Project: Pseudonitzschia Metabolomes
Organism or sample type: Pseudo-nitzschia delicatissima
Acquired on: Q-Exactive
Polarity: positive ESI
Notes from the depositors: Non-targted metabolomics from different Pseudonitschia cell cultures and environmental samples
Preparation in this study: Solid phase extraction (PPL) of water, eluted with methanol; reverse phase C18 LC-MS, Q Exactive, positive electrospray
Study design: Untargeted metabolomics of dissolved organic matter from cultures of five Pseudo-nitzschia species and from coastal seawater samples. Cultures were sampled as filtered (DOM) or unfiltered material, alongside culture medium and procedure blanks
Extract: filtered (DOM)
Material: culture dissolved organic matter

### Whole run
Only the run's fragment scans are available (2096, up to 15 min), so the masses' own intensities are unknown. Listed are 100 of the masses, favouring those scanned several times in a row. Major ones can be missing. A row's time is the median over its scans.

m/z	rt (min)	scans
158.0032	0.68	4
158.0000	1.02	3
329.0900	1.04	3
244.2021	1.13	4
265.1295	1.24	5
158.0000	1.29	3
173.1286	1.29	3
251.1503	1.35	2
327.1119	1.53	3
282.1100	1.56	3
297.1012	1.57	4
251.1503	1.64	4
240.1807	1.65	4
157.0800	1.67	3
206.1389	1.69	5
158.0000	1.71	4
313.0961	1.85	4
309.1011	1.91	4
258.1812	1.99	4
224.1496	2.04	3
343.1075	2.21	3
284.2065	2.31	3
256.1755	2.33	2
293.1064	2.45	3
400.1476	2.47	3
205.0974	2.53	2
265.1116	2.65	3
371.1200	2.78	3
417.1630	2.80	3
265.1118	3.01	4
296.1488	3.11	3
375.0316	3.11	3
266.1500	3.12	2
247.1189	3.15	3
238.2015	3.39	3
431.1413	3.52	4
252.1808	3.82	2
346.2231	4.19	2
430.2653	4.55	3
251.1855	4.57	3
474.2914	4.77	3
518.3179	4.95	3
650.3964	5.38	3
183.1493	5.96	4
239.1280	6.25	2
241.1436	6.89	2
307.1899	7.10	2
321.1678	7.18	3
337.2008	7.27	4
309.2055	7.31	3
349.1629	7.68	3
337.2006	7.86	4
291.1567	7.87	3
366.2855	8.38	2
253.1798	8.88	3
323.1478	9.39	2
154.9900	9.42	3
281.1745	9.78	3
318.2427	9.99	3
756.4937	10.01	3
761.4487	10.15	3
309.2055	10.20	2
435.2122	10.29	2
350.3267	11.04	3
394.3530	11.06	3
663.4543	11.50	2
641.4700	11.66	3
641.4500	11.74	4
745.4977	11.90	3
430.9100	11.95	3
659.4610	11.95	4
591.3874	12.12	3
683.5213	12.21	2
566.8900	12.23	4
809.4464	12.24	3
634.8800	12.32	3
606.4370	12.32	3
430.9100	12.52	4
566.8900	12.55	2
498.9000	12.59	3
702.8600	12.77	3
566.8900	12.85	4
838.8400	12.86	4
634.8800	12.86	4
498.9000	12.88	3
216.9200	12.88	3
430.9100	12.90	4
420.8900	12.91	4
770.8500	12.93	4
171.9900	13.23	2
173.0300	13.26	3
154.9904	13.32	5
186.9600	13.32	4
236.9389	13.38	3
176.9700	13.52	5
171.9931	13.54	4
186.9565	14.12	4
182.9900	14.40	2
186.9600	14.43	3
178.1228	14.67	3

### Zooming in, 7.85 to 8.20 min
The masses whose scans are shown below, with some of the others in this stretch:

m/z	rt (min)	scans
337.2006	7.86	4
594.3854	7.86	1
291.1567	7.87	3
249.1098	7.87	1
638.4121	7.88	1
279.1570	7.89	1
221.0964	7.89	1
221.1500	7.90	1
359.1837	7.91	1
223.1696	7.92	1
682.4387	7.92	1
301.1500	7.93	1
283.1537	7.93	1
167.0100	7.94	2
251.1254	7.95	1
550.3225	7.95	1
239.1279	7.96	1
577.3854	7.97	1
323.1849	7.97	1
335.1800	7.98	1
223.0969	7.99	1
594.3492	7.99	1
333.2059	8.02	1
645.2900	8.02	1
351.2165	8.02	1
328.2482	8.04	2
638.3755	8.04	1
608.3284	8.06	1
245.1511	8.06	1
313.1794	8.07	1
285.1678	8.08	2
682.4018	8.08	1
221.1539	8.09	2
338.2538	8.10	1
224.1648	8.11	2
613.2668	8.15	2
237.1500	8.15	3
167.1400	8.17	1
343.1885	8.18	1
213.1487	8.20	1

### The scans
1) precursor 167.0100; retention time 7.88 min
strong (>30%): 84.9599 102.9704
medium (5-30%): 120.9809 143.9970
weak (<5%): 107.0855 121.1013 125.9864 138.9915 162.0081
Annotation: Reads as calcium adduct ion (CaC3H8N2O2Na+). Estimated probability 0.86.

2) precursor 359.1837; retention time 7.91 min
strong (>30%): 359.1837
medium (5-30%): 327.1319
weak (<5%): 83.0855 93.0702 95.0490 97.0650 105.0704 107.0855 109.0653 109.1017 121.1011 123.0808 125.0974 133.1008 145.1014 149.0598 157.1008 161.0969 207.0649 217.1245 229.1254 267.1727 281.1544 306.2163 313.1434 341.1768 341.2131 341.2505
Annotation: By mass alone: 157.1008 C12H13+, 145.1014 C11H13+, 133.1008 C10H13+, 123.0808 C8H11O+, 121.1011 C9H13+, 109.1017 C8H13+, 109.0653 C7H9O+, 107.0855 C8H11+, 105.0704 C8H9+, 97.0650 C6H9O+, 95.0490 C6H7O+, 93.0702 C7H9+, 83.0855 C6H11+.

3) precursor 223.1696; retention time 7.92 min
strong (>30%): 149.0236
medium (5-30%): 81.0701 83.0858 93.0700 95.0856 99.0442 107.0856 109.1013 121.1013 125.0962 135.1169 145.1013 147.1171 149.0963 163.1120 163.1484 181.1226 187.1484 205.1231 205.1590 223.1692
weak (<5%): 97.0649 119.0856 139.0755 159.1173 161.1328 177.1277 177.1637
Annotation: The ion is C14H23O2+. Estimated probability 1.00.
Peak assignments:
- 223.1692: C14H23O2+ precursor
- 205.1590: C14H21O+
- 187.1484: C14H19+
- 181.1226: C11H17O2+
- 177.1277: C12H17O+
- 163.1484: C12H19+
- 163.1120: C11H15O+
- 161.1328: C12H17+
- 159.1173: C12H15+
- 149.0963: C10H13O+
- 147.1171: C11H15+
- 145.1013: C11H13+
- 139.0755: C8H11O2+
- 135.1169: C10H15+
- 125.0962: C8H13O+
- 121.1013: C9H13+
- 119.0856: C9H11+
- 109.1013: C8H13+
- 107.0856: C8H11+
- 99.0442: C5H7O2+
- 97.0649: C6H9O+
- 95.0856: C7H11+
- 93.0700: C7H9+
- 83.0858: C6H11+
- 81.0701: C6H9+

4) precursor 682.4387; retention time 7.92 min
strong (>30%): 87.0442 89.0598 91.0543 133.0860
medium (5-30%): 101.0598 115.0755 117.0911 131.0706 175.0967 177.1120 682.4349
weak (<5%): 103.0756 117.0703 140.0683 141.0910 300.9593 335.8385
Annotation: Ranked ion formulas (unconfirmed): C33H64NO13+, score 0.67. Top candidate: [M+NH4]+ of C33H60O13. Under C33H64NO13+: fragments: 177.1120 C8H17O4+, 175.0967 C8H15O4+, 133.0860 C6H13O3+, 131.0706 C6H11O3+, 117.0911 C6H13O2+, 115.0755 C6H11O2+, 101.0598 C5H9O2+, 91.0543 C7H7+, 89.0598 C4H9O2+, 87.0442 C4H7O2+.

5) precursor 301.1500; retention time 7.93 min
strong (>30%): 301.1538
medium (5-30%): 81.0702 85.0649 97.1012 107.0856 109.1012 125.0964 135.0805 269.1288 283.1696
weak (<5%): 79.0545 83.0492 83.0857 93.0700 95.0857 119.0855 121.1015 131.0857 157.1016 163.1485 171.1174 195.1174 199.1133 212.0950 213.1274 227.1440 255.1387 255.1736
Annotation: By mass alone: 97.1012 C7H13+, 95.0857 C7H11+, 93.0700 C7H9+, 85.0649 C5H9O+, 83.0857 C6H11+, 83.0492 C5H7O+, 81.0702 C6H9+, 79.0545 C6H7+. Ranked ion formulas (unconfirmed): C11H25O9+, score 0.24.

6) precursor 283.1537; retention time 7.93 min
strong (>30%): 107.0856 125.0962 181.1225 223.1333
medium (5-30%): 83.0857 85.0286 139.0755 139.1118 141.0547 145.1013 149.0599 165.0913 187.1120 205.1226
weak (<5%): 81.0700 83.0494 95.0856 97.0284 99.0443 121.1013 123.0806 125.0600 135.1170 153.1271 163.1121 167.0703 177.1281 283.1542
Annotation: The ion is C15H23O5+. Estimated probability 1.00.
Peak assignments:
- 283.1542: C15H23O5+ precursor
- 223.1333: C13H19O3+
- 205.1226: C13H17O2+
- 187.1120: C13H15O+
- 181.1225: C11H17O2+
- 165.0913: C10H13O2+
- 149.0599: C9H9O2+
- 145.1013: C11H13+
- 141.0547: C7H9O3+
- 139.1118: C9H15O+
- 139.0755: C8H11O2+
- 125.0962: C8H13O+
- 121.1013: C9H13+
- 107.0856: C8H11+
- 85.0286: C4H5O2+
- 83.0857: C6H11+
- 83.0494: C5H7O+

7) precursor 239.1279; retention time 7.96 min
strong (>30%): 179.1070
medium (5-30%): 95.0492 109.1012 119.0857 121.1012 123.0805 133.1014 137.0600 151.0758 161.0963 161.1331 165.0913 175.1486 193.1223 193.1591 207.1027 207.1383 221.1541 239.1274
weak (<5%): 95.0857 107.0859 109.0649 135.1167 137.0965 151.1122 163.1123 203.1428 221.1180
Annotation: Ion C13H19O4+, likely [M+H]+ of C13H18O4; structure open. Estimated probability 0.93.
Peak assignments:
- 239.1274: C13H19O4+ precursor
- 221.1180: C13H17O3+
- 207.1027: C12H15O3+
- 193.1223: C12H17O2+
- 179.1070: C11H15O2+
- 165.0913: C10H13O2+
- 163.1123: C11H15O+
- 161.1331: C12H17+
- 161.0963: C11H13O+
- 151.0758: C9H11O2+
- 137.0965: C9H13O+
- 137.0600: C8H9O2+
- 135.1167: C10H15+
- 133.1014: C10H13+
- 123.0805: C8H11O+
- 121.1012: C9H13+
- 119.0857: C9H11+
- 109.1012: C8H13+
- 107.0859: C8H11+
- 95.0857: C7H11+
- 95.0492: C6H7O+

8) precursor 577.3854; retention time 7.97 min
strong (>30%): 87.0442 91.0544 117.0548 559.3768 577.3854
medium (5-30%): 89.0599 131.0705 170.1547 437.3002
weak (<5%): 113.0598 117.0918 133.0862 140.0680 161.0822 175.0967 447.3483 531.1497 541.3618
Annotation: Best formula C32H52N2O7 as [M+H]+; not identified further.
Peak assignments:
- 577.3854: C32H53N2O7+ precursor
- 559.3768: C32H51N2O6+
- 447.3483: C28H47O4+
- 437.3002: C24H41N2O5+
- 175.0967: C8H15O4+
- 170.1547: C10H20NO+
- 131.0705: C6H11O3+
- 117.0548: C5H9O3+
- 113.0598: C6H9O2+
- 91.0544: C7H7+
- 87.0442: C4H7O2+

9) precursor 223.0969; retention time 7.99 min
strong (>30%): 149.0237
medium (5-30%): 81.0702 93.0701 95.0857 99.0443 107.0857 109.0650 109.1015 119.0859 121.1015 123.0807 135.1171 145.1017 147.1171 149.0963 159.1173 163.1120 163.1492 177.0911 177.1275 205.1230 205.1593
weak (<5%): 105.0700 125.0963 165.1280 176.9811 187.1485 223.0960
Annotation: The ion is C12H15O4+. Estimated probability 1.00. Class: Benzene and substituted derivatives.
Peak assignments:
- 223.0960: C12H15O4+ precursor
- 177.0911: C11H13O2+
- 149.0963: C10H13O+
- 149.0237: C8H5O3+
- 145.1017: C11H13+
- 135.1171: C10H15+
- 125.0963: C8H13O+
- 123.0807: C8H11O+
- 121.1015: C9H13+
- 119.0859: C9H11+
- 109.1015: C8H13+
- 109.0650: C7H9O+
- 107.0857: C8H11+
- 105.0700: C8H9+
- 99.0443: C5H7O2+
- 95.0857: C7H11+
- 93.0701: C7H9+
- 81.0702: C6H9+

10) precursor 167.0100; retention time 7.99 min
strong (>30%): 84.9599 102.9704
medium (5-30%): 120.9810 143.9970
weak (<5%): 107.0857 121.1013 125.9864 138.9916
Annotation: Reads as calcium adduct ion (CaC3H8N2O2Na+). Estimated probability 0.86.

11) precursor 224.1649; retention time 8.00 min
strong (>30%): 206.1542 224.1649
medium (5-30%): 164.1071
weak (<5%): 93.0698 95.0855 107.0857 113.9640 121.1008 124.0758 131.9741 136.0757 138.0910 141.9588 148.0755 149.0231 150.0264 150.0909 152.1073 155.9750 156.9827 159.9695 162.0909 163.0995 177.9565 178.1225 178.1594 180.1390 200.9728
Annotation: Ion C13H22NO2+, likely [M+H]+ of C13H21NO2; structure open. Estimated probability 0.87.
Peak assignments:
- 224.1649: C13H22NO2+ precursor
- 206.1542: C13H20NO+
- 178.1225: C11H16NO+
- 164.1071: C10H14NO+
- 152.1073: C9H14NO+

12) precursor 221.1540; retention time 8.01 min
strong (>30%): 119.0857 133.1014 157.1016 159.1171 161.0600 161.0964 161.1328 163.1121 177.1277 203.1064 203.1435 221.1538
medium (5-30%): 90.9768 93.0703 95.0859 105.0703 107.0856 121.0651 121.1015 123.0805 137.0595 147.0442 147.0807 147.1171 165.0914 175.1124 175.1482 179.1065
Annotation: The ion is C14H21O2+. Estimated probability 1.00.
Peak assignments:
- 221.1538: C14H21O2+ precursor
- 203.1435: C14H19O+
- 179.1065: C11H15O2+
- 177.1277: C12H17O+
- 175.1482: C13H19+
- 175.1124: C12H15O+
- 165.0914: C10H13O2+
- 163.1121: C11H15O+
- 161.1328: C12H17+
- 161.0964: C11H13O+
- 159.1171: C12H15+
- 157.1016: C12H13+
- 147.1171: C11H15+
- 147.0807: C10H11O+
- 137.0595: C8H9O2+
- 133.1014: C10H13+
- 123.0805: C8H11O+
- 121.1015: C9H13+
- 121.0651: C8H9O+
- 119.0857: C9H11+
- 107.0856: C8H11+
- 105.0703: C8H9+
- 95.0859: C7H11+
- 93.0703: C7H9+

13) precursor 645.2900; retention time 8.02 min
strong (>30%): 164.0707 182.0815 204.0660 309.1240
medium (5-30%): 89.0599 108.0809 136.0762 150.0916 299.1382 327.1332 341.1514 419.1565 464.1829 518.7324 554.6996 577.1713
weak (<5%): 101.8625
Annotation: Ion C35H41N4O8+, likely [M+H]+ of C35H40N4O8; structure open. Estimated probability 0.95. Class: Tetrapyrroles and derivatives.
Peak assignments:
- 464.1829: C25H26N3O6+
- 419.1565: C19H23N4O7+
- 341.1514: C19H21N2O4+
- 327.1332: C18H19N2O4+
- 309.1240: C18H17N2O3+
- 299.1382: C17H19N2O3+
- 204.0660: C11H10NO3+
- 182.0815: C9H12NO3+
- 164.0707: C9H10NO2+
- 150.0916: C9H12NO+
- 136.0762: C8H10NO+
- 108.0809: C7H10N+
Chance of each structure for C35H40N4O8 [M+H]+:
- 0.13 CCc1c(Cc2[nH]c3c(c2C)C(=O)C(C(=O)OC)C3c2[nH]c(CC3NC(=O)C(C4CO4)=C3C)c(C)c2CCC(=O)O)[nH]c(C=O)c1C (in silico)
- 0.09 C=CC1=C(C)C(Cc2[nH]c(C3c4[nH]c(Cc5[nH]c(C=O)c(C)c5CCO)c(C)c4C(=O)C3C(=O)OC)c(CCC(=O)O)c2C)NC1=O
- 0.78 other

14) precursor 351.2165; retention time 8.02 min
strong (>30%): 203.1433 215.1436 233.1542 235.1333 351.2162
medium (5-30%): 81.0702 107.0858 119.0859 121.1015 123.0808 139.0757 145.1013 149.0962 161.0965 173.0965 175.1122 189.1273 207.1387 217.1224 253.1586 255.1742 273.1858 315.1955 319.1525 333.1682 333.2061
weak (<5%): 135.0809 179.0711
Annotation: The ion is C20H31O5+. Estimated probability 1.00.
Peak assignments:
- 351.2162: C20H31O5+ precursor
- 333.2061: C20H29O4+
- 315.1955: C20H27O3+
- 273.1858: C18H25O2+
- 255.1742: C18H23O+
- 253.1586: C18H21O+
- 235.1333: C14H19O3+
- 233.1542: C15H21O2+
- 217.1224: C14H17O2+
- 215.1436: C15H19O+
- 207.1387: C13H19O2+
- 203.1433: C14H19O+
- 189.1273: C13H17O+
- 179.0711: C10H11O3+
- 175.1122: C12H15O+
- 173.0965: C12H13O+
- 161.0965: C11H13O+
- 149.0962: C10H13O+
- 145.1013: C11H13+
- 139.0757: C8H11O2+
- 135.0809: C9H11O+
- 123.0808: C8H11O+
- 121.1015: C9H13+
- 119.0859: C9H11+
- 107.0858: C8H11+
- 81.0702: C6H9+

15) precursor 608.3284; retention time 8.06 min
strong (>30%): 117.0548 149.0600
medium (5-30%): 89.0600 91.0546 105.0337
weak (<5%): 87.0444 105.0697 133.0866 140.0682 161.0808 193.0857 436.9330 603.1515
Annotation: Ion C28H50NO13+, likely [M+NH4]+ of C28H46O13; structure open. Estimated probability 0.99. Class: Benzene and substituted derivatives.
Peak assignments:
- 149.0600: C9H9O2+
- 117.0548: C5H9O3+
- 105.0337: C7H5O+
- 91.0546: C7H7+
- 89.0600: C4H9O2+
Chance of each structure for C28H46O13 [M+NH4]+:
- 0.45 COC(=O)COCCOCCOCCOCCOCCOCCOCCOCCOCCOC(=O)c1ccccc1
- 0.07 O=C(O)CCOCCOCCOCCOCCOCCOCCOCCOCCOCCOC(=O)c1ccccc1
- 0.04 COC(=O)COCCOCCOCCOCCOCCOCCOCCOCCOCCOc1ccc(C=O)cc1
- 0.44 other

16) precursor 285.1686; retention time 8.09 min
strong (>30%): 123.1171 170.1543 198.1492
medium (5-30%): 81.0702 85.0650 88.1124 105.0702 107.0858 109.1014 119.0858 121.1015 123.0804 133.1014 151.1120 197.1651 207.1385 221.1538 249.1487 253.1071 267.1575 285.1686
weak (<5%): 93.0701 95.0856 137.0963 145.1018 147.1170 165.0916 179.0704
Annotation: Ion formula probably C15H25O5+. Another ion of the same compound would help confirm this. Much of the strong signal is not assigned to this ion.

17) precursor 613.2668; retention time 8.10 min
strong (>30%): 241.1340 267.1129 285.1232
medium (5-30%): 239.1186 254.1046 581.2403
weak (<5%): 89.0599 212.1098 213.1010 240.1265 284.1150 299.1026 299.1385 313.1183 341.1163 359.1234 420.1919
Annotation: Ion C34H37N4O7+, likely [M+H]+ of C34H36N4O7; structure open. Estimated probability 0.94.
Peak assignments:
- 581.2403: C33H33N4O6+
- 285.1232: C16H17N2O3+
- 267.1129: C16H15N2O2+
- 254.1046: C15H14N2O2+•
- 241.1340: C15H17N2O+
- 239.1186: C15H15N2O+

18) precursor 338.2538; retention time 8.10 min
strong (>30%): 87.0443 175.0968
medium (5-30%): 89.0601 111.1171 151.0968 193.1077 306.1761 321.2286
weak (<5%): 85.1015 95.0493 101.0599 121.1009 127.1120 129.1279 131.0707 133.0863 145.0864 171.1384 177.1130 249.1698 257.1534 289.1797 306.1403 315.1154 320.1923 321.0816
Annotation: Ion C16H36NO6+, likely [M+NH4]+ of C16H32O6; structure open. Estimated probability 0.95.
Peak assignments:
- 321.2286: C16H33O6+
- 193.1077: C8H17O5+
- 175.0968: C8H15O4+
- 151.0968: C6H15O4+
- 131.0707: C6H11O3+
- 111.1171: C8H15+
- 101.0599: C5H9O2+
- 89.0601: C4H9O2+
- 87.0443: C4H7O2+

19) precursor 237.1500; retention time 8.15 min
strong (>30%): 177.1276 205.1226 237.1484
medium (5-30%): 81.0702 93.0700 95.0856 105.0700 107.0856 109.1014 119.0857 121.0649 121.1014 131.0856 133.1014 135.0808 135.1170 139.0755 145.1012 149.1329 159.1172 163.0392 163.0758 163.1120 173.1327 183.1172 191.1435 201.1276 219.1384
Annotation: Ion C14H21O3+, likely [M+H]+ of C14H20O3; structure open. Estimated probability 0.89.
Peak assignments:
- 237.1484: C14H21O3+ precursor
- 219.1384: C14H19O2+
- 205.1226: C13H17O2+
- 201.1276: C14H17O+
- 191.1435: C13H19O+
- 183.1172: C14H15+
- 177.1276: C12H17O+
- 173.1327: C13H17+
- 163.1120: C11H15O+
- 163.0758: C10H11O2+
- 159.1172: C12H15+
- 149.1329: C11H17+
- 145.1012: C11H13+
- 139.0755: C8H11O2+
- 135.1170: C10H15+
- 135.0808: C9H11O+
- 133.1014: C10H13+
- 131.0856: C10H11+
- 121.1014: C9H13+
- 121.0649: C8H9O+
- 119.0857: C9H11+
- 109.1014: C8H13+
- 107.0856: C8H11+
- 105.0700: C8H9+
- 95.0856: C7H11+
- 93.0700: C7H9+
- 81.0702: C6H9+

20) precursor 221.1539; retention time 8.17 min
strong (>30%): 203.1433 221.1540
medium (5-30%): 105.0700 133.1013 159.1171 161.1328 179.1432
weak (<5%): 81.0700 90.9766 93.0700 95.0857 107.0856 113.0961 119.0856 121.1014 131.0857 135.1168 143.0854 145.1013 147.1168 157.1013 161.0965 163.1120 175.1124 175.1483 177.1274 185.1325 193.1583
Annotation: The ion is C14H21O2+. Estimated probability 0.99.
Peak assignments:
- 221.1540: C14H21O2+ precursor
- 203.1433: C14H19O+
- 185.1325: C14H17+
- 179.1432: C12H19O+
- 177.1274: C12H17O+
- 175.1483: C13H19+
- 175.1124: C12H15O+
- 163.1120: C11H15O+
- 161.1328: C12H17+
- 161.0965: C11H13O+
- 159.1171: C12H15+
- 157.1013: C12H13+
- 147.1168: C11H15+
- 145.1013: C11H13+
- 143.0854: C11H11+
- 135.1168: C10H15+
- 133.1013: C10H13+
- 121.1014: C9H13+
- 119.0856: C9H11+
- 113.0961: C7H13O+
- 107.0856: C8H11+
- 105.0700: C8H9+
- 95.0857: C7H11+
- 93.0700: C7H9+
- 81.0700: C6H9+

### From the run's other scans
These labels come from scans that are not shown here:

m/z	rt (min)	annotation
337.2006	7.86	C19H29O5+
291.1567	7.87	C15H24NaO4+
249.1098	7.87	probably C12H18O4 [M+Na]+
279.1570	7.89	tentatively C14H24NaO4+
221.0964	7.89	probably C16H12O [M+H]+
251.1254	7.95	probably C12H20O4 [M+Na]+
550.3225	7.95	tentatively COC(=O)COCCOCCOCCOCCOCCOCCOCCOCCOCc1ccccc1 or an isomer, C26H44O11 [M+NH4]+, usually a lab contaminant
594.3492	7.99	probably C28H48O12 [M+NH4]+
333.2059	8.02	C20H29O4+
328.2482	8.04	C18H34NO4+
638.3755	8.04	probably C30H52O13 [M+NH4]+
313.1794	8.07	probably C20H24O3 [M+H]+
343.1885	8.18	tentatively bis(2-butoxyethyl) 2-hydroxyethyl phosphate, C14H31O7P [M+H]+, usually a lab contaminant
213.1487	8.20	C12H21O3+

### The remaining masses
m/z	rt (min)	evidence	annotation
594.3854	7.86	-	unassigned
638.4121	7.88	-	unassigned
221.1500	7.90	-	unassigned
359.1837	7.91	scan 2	unassigned
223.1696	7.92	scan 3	C14H23O2+
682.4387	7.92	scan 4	unassigned
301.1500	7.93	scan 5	unassigned
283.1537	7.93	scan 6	C15H23O5+
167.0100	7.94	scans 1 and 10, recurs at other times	probably a calcium adduct ion (perhaps background, or a peak's tail)
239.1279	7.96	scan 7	probably C13H18O4 [M+H]+
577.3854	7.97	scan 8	probably C32H52N2O7 [M+H]+
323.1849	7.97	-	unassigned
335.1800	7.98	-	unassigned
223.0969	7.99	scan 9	C12H15O4+
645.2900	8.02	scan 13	probably C35H40N4O8 [M+H]+
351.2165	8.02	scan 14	C20H31O5+
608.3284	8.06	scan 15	probably C28H46O13 [M+NH4]+
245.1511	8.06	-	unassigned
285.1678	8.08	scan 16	tentatively C15H25O5+ (the spectrum may be mixed)
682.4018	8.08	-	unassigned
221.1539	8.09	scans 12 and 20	C14H21O2+
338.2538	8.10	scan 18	probably C16H32O6 [M+NH4]+
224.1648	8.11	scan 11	probably C13H21NO2 [M+H]+
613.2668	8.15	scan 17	probably C34H36N4O7 [M+H]+
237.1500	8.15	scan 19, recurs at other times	probably C14H20O3 [M+H]+ (perhaps background, or a peak's tail)
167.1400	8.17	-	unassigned